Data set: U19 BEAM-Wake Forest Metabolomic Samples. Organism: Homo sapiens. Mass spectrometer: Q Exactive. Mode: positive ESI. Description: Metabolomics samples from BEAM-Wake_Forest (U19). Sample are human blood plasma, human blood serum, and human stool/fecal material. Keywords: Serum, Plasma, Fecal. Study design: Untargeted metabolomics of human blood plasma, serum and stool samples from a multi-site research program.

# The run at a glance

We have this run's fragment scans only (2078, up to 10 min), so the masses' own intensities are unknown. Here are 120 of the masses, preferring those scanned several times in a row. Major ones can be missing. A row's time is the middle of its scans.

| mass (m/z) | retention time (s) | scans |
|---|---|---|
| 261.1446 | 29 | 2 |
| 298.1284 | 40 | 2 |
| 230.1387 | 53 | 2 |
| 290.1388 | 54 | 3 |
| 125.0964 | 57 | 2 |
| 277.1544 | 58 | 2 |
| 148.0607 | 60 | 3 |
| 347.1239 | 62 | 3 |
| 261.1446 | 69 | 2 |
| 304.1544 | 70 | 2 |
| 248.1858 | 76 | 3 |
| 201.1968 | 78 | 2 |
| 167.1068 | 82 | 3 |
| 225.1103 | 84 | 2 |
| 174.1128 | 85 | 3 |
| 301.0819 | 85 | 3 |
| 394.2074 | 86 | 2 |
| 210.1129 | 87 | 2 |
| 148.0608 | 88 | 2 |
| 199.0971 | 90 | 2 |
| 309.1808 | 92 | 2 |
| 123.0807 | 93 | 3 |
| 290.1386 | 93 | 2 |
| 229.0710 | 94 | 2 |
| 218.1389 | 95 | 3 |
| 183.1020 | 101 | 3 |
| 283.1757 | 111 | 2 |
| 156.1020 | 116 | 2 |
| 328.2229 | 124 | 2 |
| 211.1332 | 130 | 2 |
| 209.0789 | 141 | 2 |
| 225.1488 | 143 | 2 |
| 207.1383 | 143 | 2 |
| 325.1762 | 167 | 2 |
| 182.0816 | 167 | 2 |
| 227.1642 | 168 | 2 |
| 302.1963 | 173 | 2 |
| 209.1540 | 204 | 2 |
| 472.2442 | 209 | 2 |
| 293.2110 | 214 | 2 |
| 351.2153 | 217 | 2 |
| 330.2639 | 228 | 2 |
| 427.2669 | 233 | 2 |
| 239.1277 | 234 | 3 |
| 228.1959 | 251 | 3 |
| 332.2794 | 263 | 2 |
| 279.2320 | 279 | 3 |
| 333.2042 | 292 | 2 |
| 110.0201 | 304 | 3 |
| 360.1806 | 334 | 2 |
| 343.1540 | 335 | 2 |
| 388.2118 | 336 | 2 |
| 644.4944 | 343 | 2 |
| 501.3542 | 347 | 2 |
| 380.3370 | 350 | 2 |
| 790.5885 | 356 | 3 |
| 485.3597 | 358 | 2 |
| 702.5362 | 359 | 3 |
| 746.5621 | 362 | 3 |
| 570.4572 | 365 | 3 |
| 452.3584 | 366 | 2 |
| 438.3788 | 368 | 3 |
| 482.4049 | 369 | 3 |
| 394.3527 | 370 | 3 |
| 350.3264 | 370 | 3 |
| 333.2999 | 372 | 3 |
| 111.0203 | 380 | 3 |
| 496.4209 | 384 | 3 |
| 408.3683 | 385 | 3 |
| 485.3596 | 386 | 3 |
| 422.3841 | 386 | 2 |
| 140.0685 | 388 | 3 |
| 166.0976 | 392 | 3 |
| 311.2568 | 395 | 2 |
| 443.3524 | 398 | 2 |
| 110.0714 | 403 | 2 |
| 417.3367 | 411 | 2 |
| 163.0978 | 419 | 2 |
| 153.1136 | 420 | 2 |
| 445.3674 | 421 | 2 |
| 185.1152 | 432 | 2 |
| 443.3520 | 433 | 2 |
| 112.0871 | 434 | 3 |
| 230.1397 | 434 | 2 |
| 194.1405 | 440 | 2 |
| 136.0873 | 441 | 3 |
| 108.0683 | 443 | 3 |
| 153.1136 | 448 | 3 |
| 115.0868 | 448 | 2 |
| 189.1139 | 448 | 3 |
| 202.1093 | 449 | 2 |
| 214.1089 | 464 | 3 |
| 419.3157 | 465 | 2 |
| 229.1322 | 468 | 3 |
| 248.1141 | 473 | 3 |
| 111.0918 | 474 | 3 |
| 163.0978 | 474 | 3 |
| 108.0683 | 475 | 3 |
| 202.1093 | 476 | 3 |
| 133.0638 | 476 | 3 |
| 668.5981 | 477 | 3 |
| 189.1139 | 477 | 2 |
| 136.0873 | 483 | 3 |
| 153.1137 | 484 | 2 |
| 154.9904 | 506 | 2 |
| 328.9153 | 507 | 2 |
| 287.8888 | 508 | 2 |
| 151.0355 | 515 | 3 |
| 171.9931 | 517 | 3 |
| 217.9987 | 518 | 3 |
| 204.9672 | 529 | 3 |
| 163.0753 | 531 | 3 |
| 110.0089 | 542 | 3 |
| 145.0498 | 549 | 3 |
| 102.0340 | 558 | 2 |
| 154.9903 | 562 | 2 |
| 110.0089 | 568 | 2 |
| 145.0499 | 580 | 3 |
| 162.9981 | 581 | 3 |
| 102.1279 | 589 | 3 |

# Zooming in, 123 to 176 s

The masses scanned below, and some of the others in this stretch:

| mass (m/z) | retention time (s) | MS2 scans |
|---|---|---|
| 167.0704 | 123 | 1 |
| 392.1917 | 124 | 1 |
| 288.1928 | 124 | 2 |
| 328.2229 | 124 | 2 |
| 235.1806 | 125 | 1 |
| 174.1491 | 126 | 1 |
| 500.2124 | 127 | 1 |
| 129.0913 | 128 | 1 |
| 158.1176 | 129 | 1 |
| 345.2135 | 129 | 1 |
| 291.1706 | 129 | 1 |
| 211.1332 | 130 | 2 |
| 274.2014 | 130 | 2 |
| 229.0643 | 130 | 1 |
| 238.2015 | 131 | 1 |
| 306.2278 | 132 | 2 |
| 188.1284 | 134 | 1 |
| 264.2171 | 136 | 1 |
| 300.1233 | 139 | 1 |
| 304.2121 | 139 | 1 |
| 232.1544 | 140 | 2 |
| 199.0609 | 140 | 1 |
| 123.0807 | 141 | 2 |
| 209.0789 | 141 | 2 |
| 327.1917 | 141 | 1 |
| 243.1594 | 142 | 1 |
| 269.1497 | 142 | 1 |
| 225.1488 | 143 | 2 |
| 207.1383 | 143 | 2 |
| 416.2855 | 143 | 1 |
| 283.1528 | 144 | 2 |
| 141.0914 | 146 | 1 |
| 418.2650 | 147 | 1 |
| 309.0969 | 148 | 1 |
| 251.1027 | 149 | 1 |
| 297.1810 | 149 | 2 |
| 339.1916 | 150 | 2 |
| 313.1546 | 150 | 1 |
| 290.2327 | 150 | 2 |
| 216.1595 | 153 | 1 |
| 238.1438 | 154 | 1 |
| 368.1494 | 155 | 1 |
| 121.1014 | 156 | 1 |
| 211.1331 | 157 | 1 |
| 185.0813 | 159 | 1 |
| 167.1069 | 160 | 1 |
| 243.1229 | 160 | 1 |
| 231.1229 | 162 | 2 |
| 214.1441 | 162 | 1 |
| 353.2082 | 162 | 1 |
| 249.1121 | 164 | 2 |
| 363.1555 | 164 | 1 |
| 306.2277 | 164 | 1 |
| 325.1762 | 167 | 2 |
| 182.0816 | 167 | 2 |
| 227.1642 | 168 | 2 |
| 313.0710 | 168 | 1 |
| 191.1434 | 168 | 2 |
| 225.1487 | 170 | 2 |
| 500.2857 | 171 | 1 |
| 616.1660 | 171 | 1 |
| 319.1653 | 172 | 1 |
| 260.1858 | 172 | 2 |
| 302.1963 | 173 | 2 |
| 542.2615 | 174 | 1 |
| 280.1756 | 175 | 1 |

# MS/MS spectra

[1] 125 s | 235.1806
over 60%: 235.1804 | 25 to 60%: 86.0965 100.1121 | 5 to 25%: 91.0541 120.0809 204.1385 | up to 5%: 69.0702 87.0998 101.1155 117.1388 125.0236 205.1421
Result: C14H23N2O+; most likely C14H22N2O as [M+H]+. No structure assigned. Likely class: Benzene and substituted derivatives.
Candidates for C14H22N2O [M+H]+, with the chance of each: 0.14 CNCCCCCNC(=O)Cc1ccccc1 (in silico); 0.86 not listed
Peaks: 235.1804: precursor; 204.1385: C13H18NO+ loss of CH5N; 120.0809: C8H10N+; 117.1388: C6H17N2+; 100.1121: C6H14N+; 91.0541: C7H7+; 86.0965: C5H12N+; 69.0702: C5H9+

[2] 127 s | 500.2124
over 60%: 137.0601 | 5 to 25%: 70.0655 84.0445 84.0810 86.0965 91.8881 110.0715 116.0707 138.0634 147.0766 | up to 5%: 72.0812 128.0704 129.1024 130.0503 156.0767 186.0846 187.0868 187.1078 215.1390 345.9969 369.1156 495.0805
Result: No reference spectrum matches. No formula scored well. By mass alone: 147.0766 C5H11N2O3+, 137.0601 C8H9O2+, 116.0707 C5H10NO2+, 110.0715 C5H8N3+, 86.0965 C5H12N+, 84.0810 C5H10N+, 84.0445 C4H6NO+, 70.0655 C4H8N+. Often a marker: 86.0965 (leucine or isoleucine immonium), 70.0655 (proline immonium); isomers are possible.

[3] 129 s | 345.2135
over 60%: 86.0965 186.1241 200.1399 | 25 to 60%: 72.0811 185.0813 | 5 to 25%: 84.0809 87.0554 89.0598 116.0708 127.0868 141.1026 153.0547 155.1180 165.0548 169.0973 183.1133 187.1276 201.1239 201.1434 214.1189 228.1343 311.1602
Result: C15H29N4O5+; most likely C15H28N4O5 as [M+H]+. No structure assigned.
Peaks: 228.1343: C10H18N3O3+; 214.1189: C9H16N3O3+; 201.1239: C9H17N2O3+; 200.1399: C9H18N3O2+; 186.1241: C8H16N3O2+; 185.0813: C9H13O4+; 183.1133: C9H15N2O2+; 169.0973: C8H13N2O2+; 165.0548: C9H9O3+; 155.1180: C8H15N2O+; 153.0547: C8H9O3+; 141.1026: C7H13N2O+; 127.0868: C6H11N2O+; 116.0708: C5H10NO2+; 89.0598: C4H9O2+; 87.0554: C3H7N2O+; 86.0965: C5H12N+; 84.0809: C5H10N+; 72.0811: C4H10N+

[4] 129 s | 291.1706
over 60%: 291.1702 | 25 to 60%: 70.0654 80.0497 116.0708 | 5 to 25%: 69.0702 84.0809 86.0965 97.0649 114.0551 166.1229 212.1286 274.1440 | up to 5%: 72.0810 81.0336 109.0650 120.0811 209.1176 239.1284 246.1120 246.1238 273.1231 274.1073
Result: C16H23N2O3+; most likely C16H23N2O3 as [M]+. No structure assigned. Likely class: Carboxylic acids and derivatives.
Candidates for C16H23N2O3 [M]+, with the chance of each: 0.22 O=C(O)C1CCCN1C(=O)CCCCC[n+]1ccccc1 (in silico); 0.78 not listed
Peaks: 291.1702: precursor; 274.1440: C16H20NO3+ loss of NH3; 246.1120: C14H16NO3+ loss of C2H7N; 212.1286: C11H18NO3+ loss of C5H5N; 209.1176: C12H17O3+ loss of C4H6N2; 166.1229: C10H16NO+; 120.0811: C8H10N+; 116.0708: C5H10NO2+; 114.0551: C5H8NO2+; 109.0650: C7H9O+; 97.0649: C6H9O+; 86.0965: C5H12N+; 84.0809: C5H10N+; 81.0336: C5H5O+; 80.0497: C5H6N+; 72.0810: C4H10N+; 70.0654: C4H8N+; 69.0702: C5H9+

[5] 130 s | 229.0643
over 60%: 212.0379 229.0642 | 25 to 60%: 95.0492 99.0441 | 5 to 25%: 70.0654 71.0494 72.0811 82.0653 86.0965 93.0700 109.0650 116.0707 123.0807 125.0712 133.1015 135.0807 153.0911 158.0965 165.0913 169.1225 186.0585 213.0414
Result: Best ion formula, uncertain: C9H13N2O3S+.
Peaks: 229.0642: precursor; 212.0379: C9H10NO3S+ loss of NH3; 186.0585: C8H12NO2S+ loss of HNCO; 153.0911: C9H13O2+ loss of N2OS; 135.0807: C9H11O+ loss of H2N2O2S; 125.0712: C6H9N2O+; 123.0807: C8H11O+; 116.0707: C5H10NO2+; 109.0650: C7H9O+; 99.0441: C5H7O2+; 95.0492: C6H7O+; 93.0700: C7H9+; 82.0653: C5H8N+; 72.0811: C4H10N+; 71.0494: C4H7O+; 70.0654: C4H8N+

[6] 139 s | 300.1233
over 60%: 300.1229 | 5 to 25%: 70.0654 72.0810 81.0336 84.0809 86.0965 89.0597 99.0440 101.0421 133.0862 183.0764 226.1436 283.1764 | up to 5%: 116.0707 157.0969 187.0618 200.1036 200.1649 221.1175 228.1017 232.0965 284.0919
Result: Best ion formula, uncertain: C17H18NO4+.
Peaks: 300.1229: precursor; 284.0919: C16H14NO4+ loss of CH4; 232.0965: C13H14NO3+ loss of C4H4O; 228.1017: C14H14NO2+ loss of C3H4O2; 116.0707: C5H10NO2+; 99.0440: C5H7O2+; 86.0965: C5H12N+; 84.0809: C5H10N+; 81.0336: C5H5O+; 72.0810: C4H10N+; 70.0654: C4H8N+

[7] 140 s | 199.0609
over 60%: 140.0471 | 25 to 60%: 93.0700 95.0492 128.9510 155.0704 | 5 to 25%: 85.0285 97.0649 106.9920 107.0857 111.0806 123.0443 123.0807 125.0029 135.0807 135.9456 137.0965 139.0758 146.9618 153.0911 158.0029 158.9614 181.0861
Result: [M+H]+ of C9H10O5; a weak lead is Syringic acid, COc1cc(C(=O)O)cc(OC)c1O or something close to it.
Candidates for C9H10O5 [M+H]+, with the chance of each: 0.27 Syringic acid, COc1cc(C(=O)O)cc(OC)c1O; 0.12 3-Hydroxy-4,5-dimethoxybenzoic acid, COc1cc(C(=O)O)cc(O)c1OC; 0.61 not listed
Peaks: 155.0704: C8H11O3+ loss of CO2; 140.0471: C7H8O3+•; 123.0443: C7H7O2+ loss of C2H4O3; 111.0806: C7H11O+ loss of C2O4; 97.0649: C6H9O+; 95.0492: C6H7O+; 93.0700: C7H9+; 85.0285: C4H5O2+

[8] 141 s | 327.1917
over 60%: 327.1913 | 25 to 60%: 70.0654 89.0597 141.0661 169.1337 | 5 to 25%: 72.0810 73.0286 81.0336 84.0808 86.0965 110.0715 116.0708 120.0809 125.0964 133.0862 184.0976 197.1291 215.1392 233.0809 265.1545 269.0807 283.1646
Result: Best ion formula, uncertain: C16H27N2O5+.
Peaks: 327.1913: precursor; 283.1646: C14H23N2O4+ loss of C2H4O; 265.1545: C14H21N2O3+ loss of C2H6O2; 215.1392: C10H19N2O3+; 197.1291: C10H17N2O2+; 184.0976: C9H14NO3+; 169.1337: C9H17N2O+; 141.0661: C6H9N2O2+; 133.0862: C6H13O3+; 125.0964: C8H13O+; 120.0809: C8H10N+; 116.0708: C5H10NO2+; 89.0597: C4H9O2+; 86.0965: C5H12N+; 84.0808: C5H10N+; 81.0336: C5H5O+; 73.0286: C3H5O2+; 72.0810: C4H10N+; 70.0654: C4H8N+

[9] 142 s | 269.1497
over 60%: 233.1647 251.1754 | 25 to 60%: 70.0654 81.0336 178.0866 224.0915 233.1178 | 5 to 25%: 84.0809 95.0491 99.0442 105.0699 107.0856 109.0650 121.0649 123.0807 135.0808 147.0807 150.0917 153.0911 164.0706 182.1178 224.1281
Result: C13H21N2O4+; most likely C13H17NO4 as [M+NH4]+. No structure assigned. This scan alone may not settle the call.
Peaks: 224.1281: C12H18NO3+ loss of CH3NO; 224.0915: C11H14NO4+ loss of C2H7N; 182.1178: C10H16NO2+ loss of C3H5NO2; 178.0866: C10H12NO2+ loss of C3H9NO2; 164.0706: C9H10NO2+; 153.0911: C9H13O2+; 150.0917: C9H12NO+; 147.0807: C10H11O+; 135.0808: C9H11O+; 123.0807: C8H11O+; 121.0649: C8H9O+; 109.0650: C7H9O+; 107.0856: C8H11+; 105.0699: C8H9+; 99.0442: C5H7O2+; 95.0491: C6H7O+; 84.0809: C5H10N+; 81.0336: C5H5O+; 70.0654: C4H8N+

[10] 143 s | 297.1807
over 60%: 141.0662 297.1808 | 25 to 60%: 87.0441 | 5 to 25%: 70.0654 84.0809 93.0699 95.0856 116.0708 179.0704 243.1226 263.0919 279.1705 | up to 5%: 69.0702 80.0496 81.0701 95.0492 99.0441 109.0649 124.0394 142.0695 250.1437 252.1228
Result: C15H25N2O4+; most likely C15H24N2O4 as [M+H]+. No structure assigned.
Peaks: 297.1808: precursor; 279.1705: C15H23N2O3+ loss of H2O; 252.1228: C13H18NO4+ loss of C2H7N; 250.1437: C14H20NO3+ loss of CH5NO; 179.0704: C10H11O3+; 141.0662: C6H9N2O2+; 124.0394: C6H6NO2+; 116.0708: C5H10NO2+; 109.0649: C7H9O+; 99.0441: C5H7O2+; 95.0856: C7H11+; 95.0492: C6H7O+; 93.0699: C7H9+; 87.0441: C4H7O2+; 84.0809: C5H10N+; 81.0701: C6H9+; 80.0496: C5H6N+; 70.0654: C4H8N+; 69.0702: C5H9+

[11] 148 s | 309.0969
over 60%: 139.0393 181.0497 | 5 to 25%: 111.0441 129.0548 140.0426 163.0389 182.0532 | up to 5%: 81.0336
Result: Best ion formula, uncertain: C15H17O7+.
Peaks: 181.0497: C9H9O4+; 163.0389: C9H7O3+; 139.0393: C7H7O3+; 129.0548: C6H9O3+; 111.0441: C6H7O2+; 81.0336: C5H5O+

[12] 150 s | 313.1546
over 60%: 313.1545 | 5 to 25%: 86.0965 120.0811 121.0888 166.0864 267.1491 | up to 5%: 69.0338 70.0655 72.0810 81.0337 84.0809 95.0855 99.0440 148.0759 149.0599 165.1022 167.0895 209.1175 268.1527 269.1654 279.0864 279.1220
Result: C18H21N2O3+; most likely C18H20N2O3 as [M+H]+. No structure assigned. Likely class: Carboxylic acids and derivatives.
Candidates for C18H20N2O3 [M+H]+, with the chance of each: 0.28 Phe-Phe, NC(Cc1ccccc1)C(=O)NC(Cc1ccccc1)C(=O)O; 0.72 not listed
Peaks: 313.1545: precursor; 269.1654: C17H21N2O+ loss of CO2; 267.1491: C17H19N2O+ loss of CH2O2; 209.1175: C12H17O3+; 166.0864: C9H12NO2+; 165.1022: C9H13N2O+; 149.0599: C9H9O2+; 148.0759: C9H10NO+; 121.0888: C8H11N+•; 120.0811: C8H10N+; 99.0440: C5H7O2+; 95.0855: C7H11+; 86.0965: C5H12N+; 84.0809: C5H10N+; 81.0337: C5H5O+; 72.0810: C4H10N+; 70.0655: C4H8N+; 69.0338: C4H5O+

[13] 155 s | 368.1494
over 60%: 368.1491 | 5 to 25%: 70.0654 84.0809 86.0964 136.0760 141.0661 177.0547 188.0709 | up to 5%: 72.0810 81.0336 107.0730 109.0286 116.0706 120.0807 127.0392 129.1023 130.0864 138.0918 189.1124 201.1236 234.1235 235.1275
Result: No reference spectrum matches. Tentative formulas, best first: C13H26N3O7S+, score 0.13. By mass alone: 141.0661 C6H9N2O2+, 138.0918 C8H12NO+, 136.0760 C8H10NO+, 130.0864 C6H12NO2+, 129.1023 C6H13N2O+, 127.0392 C6H7O3+, 120.0807 C8H10N+, 116.0706 C5H10NO2+, 109.0286 C6H5O2+, 86.0964 C5H12N+, 84.0809 C5H10N+, 81.0336 C5H5O+, 72.0810 C4H10N+, 70.0654 C4H8N+. Often a marker: 136.0760 (tyrosine immonium), 120.0807 (phenylalanine immonium), 86.0964 (leucine or isoleucine immonium); isomers are possible.

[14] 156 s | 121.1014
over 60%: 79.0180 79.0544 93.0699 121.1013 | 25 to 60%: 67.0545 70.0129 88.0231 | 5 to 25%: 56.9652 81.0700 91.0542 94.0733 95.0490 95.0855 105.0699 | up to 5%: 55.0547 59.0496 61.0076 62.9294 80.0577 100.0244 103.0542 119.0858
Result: Composition C9H13+; not identified further.
Peaks: 121.1013: precursor; 105.0699: C8H9+ loss of CH4; 95.0855: C7H11+ loss of C2H2; 93.0699: C7H9+ loss of C2H4; 91.0542: C7H7+ loss of C2H6; 81.0700: C6H9+ loss of C3H4; 79.0544: C6H7+ loss of C3H6; 67.0545: C5H7+ loss of C4H6; 55.0547: C4H7+ loss of C5H6

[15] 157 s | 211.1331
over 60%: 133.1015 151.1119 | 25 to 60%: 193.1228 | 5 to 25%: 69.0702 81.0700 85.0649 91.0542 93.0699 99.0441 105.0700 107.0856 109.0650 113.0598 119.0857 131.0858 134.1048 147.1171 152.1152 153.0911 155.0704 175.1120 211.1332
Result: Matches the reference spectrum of Jasmonic acid. Formula C12H18O3, ion [M+H]+, structure CCC=CCC1C(=O)CCC1CC(=O)O. (Lipids and lipid-like molecules > Fatty Acyls).
Peaks: 211.1332: precursor; 193.1228: C12H17O2+ loss of H2O; 175.1120: C12H15O+ loss of 2 H2O; 155.0704: C8H11O3+ loss of C4H8; 151.1119: C10H15O+ loss of C2H4O2; 147.1171: C11H15+ loss of CH2O2 + H2O; 133.1015: C10H13+ loss of C2H6O3; 131.0858: C10H11+; 119.0857: C9H11+ loss of C3H8O3; 113.0598: C6H9O2+ loss of C6H10O; 109.0650: C7H9O+; 107.0856: C8H11+; 105.0700: C8H9+; 93.0699: C7H9+; 91.0542: C7H7+; 85.0649: C5H9O+; 81.0700: C6H9+; 69.0702: C5H9+

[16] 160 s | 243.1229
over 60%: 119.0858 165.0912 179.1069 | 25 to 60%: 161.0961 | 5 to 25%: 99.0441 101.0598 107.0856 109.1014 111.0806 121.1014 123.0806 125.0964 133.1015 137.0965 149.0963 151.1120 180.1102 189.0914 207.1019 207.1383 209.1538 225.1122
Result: C12H19O5+; most likely C12H18O5 as [M+H]+. No structure assigned.
Peaks: 225.1122: C12H17O4+ loss of H2O; 207.1019: C12H15O3+ loss of 2 H2O; 189.0914: C12H13O2+ loss of 3 H2O; 179.1069: C11H15O2+ loss of CH2O2 + H2O; 165.0912: C10H13O2+ loss of C2H6O3; 161.0961: C11H13O+; 151.1120: C10H15O+ loss of C2H4O4; 149.0963: C10H13O+ loss of C2H6O4; 137.0965: C9H13O+; 133.1015: C10H13+; 125.0964: C8H13O+; 123.0806: C8H11O+; 121.1014: C9H13+; 119.0858: C9H11+; 111.0806: C7H11O+; 109.1014: C8H13+; 107.0856: C8H11+; 101.0598: C5H9O2+; 99.0441: C5H7O2+

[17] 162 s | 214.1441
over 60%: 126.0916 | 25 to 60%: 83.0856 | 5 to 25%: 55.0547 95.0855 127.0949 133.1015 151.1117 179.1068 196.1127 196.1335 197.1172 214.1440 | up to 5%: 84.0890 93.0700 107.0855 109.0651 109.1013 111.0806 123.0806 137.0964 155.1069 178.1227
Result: Composition C11H20NO3+; not identified further.
Peaks: 214.1440: precursor; 196.1335: C11H18NO2+ loss of H2O; 179.1068: C11H15O2+ loss of H2O + NH3; 151.1117: C10H15O+ loss of CH5NO2; 133.1015: C10H13+; 126.0916: C7H12NO+ loss of C4H8O2; 123.0806: C8H11O+ loss of C3H9NO2; 111.0806: C7H11O+; 109.1013: C8H13+; 95.0855: C7H11+; 93.0700: C7H9+; 83.0856: C6H11+; 55.0547: C4H7+

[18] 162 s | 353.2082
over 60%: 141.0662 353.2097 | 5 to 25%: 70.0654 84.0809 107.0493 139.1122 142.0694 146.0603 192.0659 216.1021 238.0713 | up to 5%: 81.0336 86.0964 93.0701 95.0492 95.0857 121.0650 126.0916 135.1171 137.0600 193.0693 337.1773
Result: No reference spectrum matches. Tentative formulas, best first: C18H29N2O5+, score 0.11. By mass alone: 141.0662 C6H9N2O2+, 139.1122 C9H15O+, 107.0493 C7H7O+, 84.0809 C5H10N+, 70.0654 C4H8N+.

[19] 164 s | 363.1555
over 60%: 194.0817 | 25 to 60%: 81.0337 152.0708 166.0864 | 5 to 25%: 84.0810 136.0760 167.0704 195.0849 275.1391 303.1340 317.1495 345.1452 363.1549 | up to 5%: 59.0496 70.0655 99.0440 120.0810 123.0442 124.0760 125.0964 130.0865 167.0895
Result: C18H23N2O6+; most likely C18H22N2O6 as [M+H]+. No structure assigned.
Peaks: 363.1549: precursor; 345.1452: C18H21N2O5+ loss of H2O; 317.1495: C17H21N2O4+ loss of CH2O2; 303.1340: C16H19N2O4+ loss of C2H4O2; 275.1391: C15H19N2O3+ loss of C3H4O3; 194.0817: C10H12NO3+; 167.0704: C9H11O3+; 166.0864: C9H12NO2+; 152.0708: C8H10NO2+; 136.0760: C8H10NO+; 130.0865: C6H12NO2+; 125.0964: C8H13O+; 124.0760: C7H10NO+; 120.0810: C8H10N+; 84.0810: C5H10N+; 81.0337: C5H5O+; 70.0655: C4H8N+; 59.0496: C3H7O+

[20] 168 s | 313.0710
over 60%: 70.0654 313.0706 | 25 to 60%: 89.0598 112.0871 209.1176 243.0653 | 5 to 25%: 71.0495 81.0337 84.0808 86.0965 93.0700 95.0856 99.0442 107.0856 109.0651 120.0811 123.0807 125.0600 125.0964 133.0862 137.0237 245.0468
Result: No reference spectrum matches. No formula scored well. By mass alone: 133.0862 C6H13O3+, 125.0600 C7H9O2+, 120.0811 C8H10N+, 112.0871 C5H10N3+, 109.0651 C7H9O+, 107.0856 C8H11+, 99.0442 C5H7O2+, 95.0856 C7H11+, 93.0700 C7H9+, 89.0598 C4H9O2+, 86.0965 C5H12N+, 84.0808 C5H10N+, 81.0337 C5H5O+, 71.0495 C4H7O+, 70.0654 C4H8N+. Often a marker: 89.0598 (polyethylene glycol unit), 86.0965 (leucine or isoleucine immonium), 70.0654 (proline immonium); isomers are possible.

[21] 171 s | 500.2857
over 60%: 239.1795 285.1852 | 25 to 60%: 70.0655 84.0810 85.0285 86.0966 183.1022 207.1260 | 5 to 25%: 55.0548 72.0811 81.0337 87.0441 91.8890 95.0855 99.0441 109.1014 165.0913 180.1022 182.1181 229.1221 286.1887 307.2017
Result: Best ion formula, uncertain: C25H42NO9+.
Peaks: 239.1795: C18H23+; 229.1221: C15H17O2+; 207.1260: C12H17NO2+•; 183.1022: C10H15O3+; 182.1181: C10H16NO2+; 180.1022: C10H14NO2+; 165.0913: C10H13O2+; 109.1014: C8H13+; 99.0441: C5H7O2+; 95.0855: C7H11+; 87.0441: C4H7O2+; 85.0285: C4H5O2+; 81.0337: C5H5O+; 55.0548: C4H7+

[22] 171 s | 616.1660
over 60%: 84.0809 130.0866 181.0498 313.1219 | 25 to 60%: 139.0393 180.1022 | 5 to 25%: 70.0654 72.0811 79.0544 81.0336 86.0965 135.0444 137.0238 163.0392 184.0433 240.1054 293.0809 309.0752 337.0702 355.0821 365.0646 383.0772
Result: Best ion formula, uncertain: C29H30NO14+.
Peaks: 383.0772: C20H15O8+; 365.0646: C20H13O7+; 355.0821: C19H15O7+; 337.0702: C19H13O6+; 313.1219: C22H17O2+; 309.0752: C18H13O5+; 293.0809: C18H13O4+; 181.0498: C9H9O4+; 180.1022: C10H14NO2+; 163.0392: C9H7O3+; 139.0393: C7H7O3+; 137.0238: C7H5O3+; 135.0444: C8H7O2+; 130.0866: C6H12NO2+; 86.0965: C5H12N+; 84.0809: C5H10N+; 81.0336: C5H5O+; 79.0544: C6H7+; 72.0811: C4H10N+; 70.0654: C4H8N+

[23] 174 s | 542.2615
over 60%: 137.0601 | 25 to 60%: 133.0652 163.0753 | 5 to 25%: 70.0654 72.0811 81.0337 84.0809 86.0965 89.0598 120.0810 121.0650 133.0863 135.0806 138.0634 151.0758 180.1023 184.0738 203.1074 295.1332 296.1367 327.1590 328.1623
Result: Composition C26H40NO11+; not identified further. Likely class: Lignan glycosides.
Peaks: 295.1332: C19H19O3+; 203.1074: C13H15O2+; 180.1023: C10H14NO2+; 163.0753: C10H11O2+; 151.0758: C9H11O2+; 137.0601: C8H9O2+; 135.0806: C9H11O+; 133.0863: C6H13O3+; 133.0652: C9H9O+; 121.0650: C8H9O+; 89.0598: C4H9O2+; 81.0337: C5H5O+

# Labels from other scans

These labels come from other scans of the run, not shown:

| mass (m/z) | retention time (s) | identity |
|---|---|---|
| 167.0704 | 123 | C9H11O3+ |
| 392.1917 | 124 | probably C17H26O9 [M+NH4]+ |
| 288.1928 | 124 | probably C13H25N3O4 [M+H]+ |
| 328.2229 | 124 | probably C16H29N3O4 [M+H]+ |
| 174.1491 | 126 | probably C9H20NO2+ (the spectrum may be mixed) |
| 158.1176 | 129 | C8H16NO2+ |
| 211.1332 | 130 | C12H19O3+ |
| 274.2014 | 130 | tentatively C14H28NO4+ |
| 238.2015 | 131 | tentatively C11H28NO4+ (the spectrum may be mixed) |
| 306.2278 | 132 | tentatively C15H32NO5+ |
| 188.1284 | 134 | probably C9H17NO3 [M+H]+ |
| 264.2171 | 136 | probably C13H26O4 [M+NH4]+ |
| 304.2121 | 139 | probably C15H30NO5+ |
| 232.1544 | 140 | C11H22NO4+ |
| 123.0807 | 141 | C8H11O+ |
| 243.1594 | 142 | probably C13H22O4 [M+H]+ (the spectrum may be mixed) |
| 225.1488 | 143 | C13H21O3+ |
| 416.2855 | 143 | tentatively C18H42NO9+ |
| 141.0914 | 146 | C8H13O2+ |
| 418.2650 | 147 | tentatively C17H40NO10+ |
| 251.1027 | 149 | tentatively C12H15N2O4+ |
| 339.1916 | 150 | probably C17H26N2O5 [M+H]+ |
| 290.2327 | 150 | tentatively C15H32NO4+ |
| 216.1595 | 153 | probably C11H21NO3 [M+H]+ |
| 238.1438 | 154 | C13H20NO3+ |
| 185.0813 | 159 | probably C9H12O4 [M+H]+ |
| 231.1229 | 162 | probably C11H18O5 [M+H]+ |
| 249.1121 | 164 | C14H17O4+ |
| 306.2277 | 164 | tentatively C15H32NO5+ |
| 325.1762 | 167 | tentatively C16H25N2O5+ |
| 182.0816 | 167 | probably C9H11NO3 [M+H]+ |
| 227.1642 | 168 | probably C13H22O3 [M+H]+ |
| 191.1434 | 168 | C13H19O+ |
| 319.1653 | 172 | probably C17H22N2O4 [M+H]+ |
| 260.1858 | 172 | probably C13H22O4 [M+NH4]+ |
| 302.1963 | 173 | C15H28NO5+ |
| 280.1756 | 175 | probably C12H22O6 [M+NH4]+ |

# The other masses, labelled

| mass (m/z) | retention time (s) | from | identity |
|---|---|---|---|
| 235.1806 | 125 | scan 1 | probably C14H22N2O [M+H]+ |
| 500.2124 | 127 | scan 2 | unlabelled |
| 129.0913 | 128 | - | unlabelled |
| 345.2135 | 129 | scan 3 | probably C15H28N4O5 [M+H]+ |
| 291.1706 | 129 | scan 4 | probably C16H23N2O3 [M]+ |
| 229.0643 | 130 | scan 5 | tentatively C9H13N2O3S+ |
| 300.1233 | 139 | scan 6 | tentatively C17H18NO4+ |
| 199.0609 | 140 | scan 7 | tentatively Syringic acid or an isomer, C9H10O5 [M+H]+ |
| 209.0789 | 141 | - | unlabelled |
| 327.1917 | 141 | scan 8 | tentatively C16H27N2O5+ |
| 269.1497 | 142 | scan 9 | probably C13H17NO4 [M+NH4]+ |
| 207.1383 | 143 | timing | probably [M+H-2H2O]+ of the molecule that gives 243.1594 (C13H22O4) |
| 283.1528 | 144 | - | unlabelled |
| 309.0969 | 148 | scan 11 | tentatively C15H17O7+ |
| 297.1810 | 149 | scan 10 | probably C15H24N2O4 [M+H]+ |
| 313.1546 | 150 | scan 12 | probably C18H20N2O3 [M+H]+ |
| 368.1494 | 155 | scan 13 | unlabelled |
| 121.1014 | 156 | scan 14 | C9H13+ |
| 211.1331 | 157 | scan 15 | putatively Jasmonic acid, C12H18O3 [M+H]+ |
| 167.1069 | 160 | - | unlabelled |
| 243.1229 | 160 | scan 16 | probably C12H18O5 [M+H]+ |
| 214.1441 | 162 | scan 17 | C11H20NO3+ |
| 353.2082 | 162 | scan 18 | unlabelled |
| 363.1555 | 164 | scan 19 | probably C18H22N2O6 [M+H]+ |
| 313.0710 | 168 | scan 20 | unlabelled |
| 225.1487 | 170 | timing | probably [M+H-H2O]+ of the molecule that gives 260.1858 (C13H22O4) |
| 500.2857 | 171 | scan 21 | tentatively C25H42NO9+ |
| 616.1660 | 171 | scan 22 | tentatively C29H30NO14+ |
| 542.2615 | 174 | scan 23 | C26H40NO11+ |

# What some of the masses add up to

- At 142 s, 2 masses probably come from one molecule, C13H22O4: 243.1594 [M+H]+ and 207.1383 [M+H-2H2O]+.
- At 172 s, 2 masses probably come from one molecule, C13H22O4: 260.1858 [M+NH4]+ and 225.1487 [M+H-H2O]+.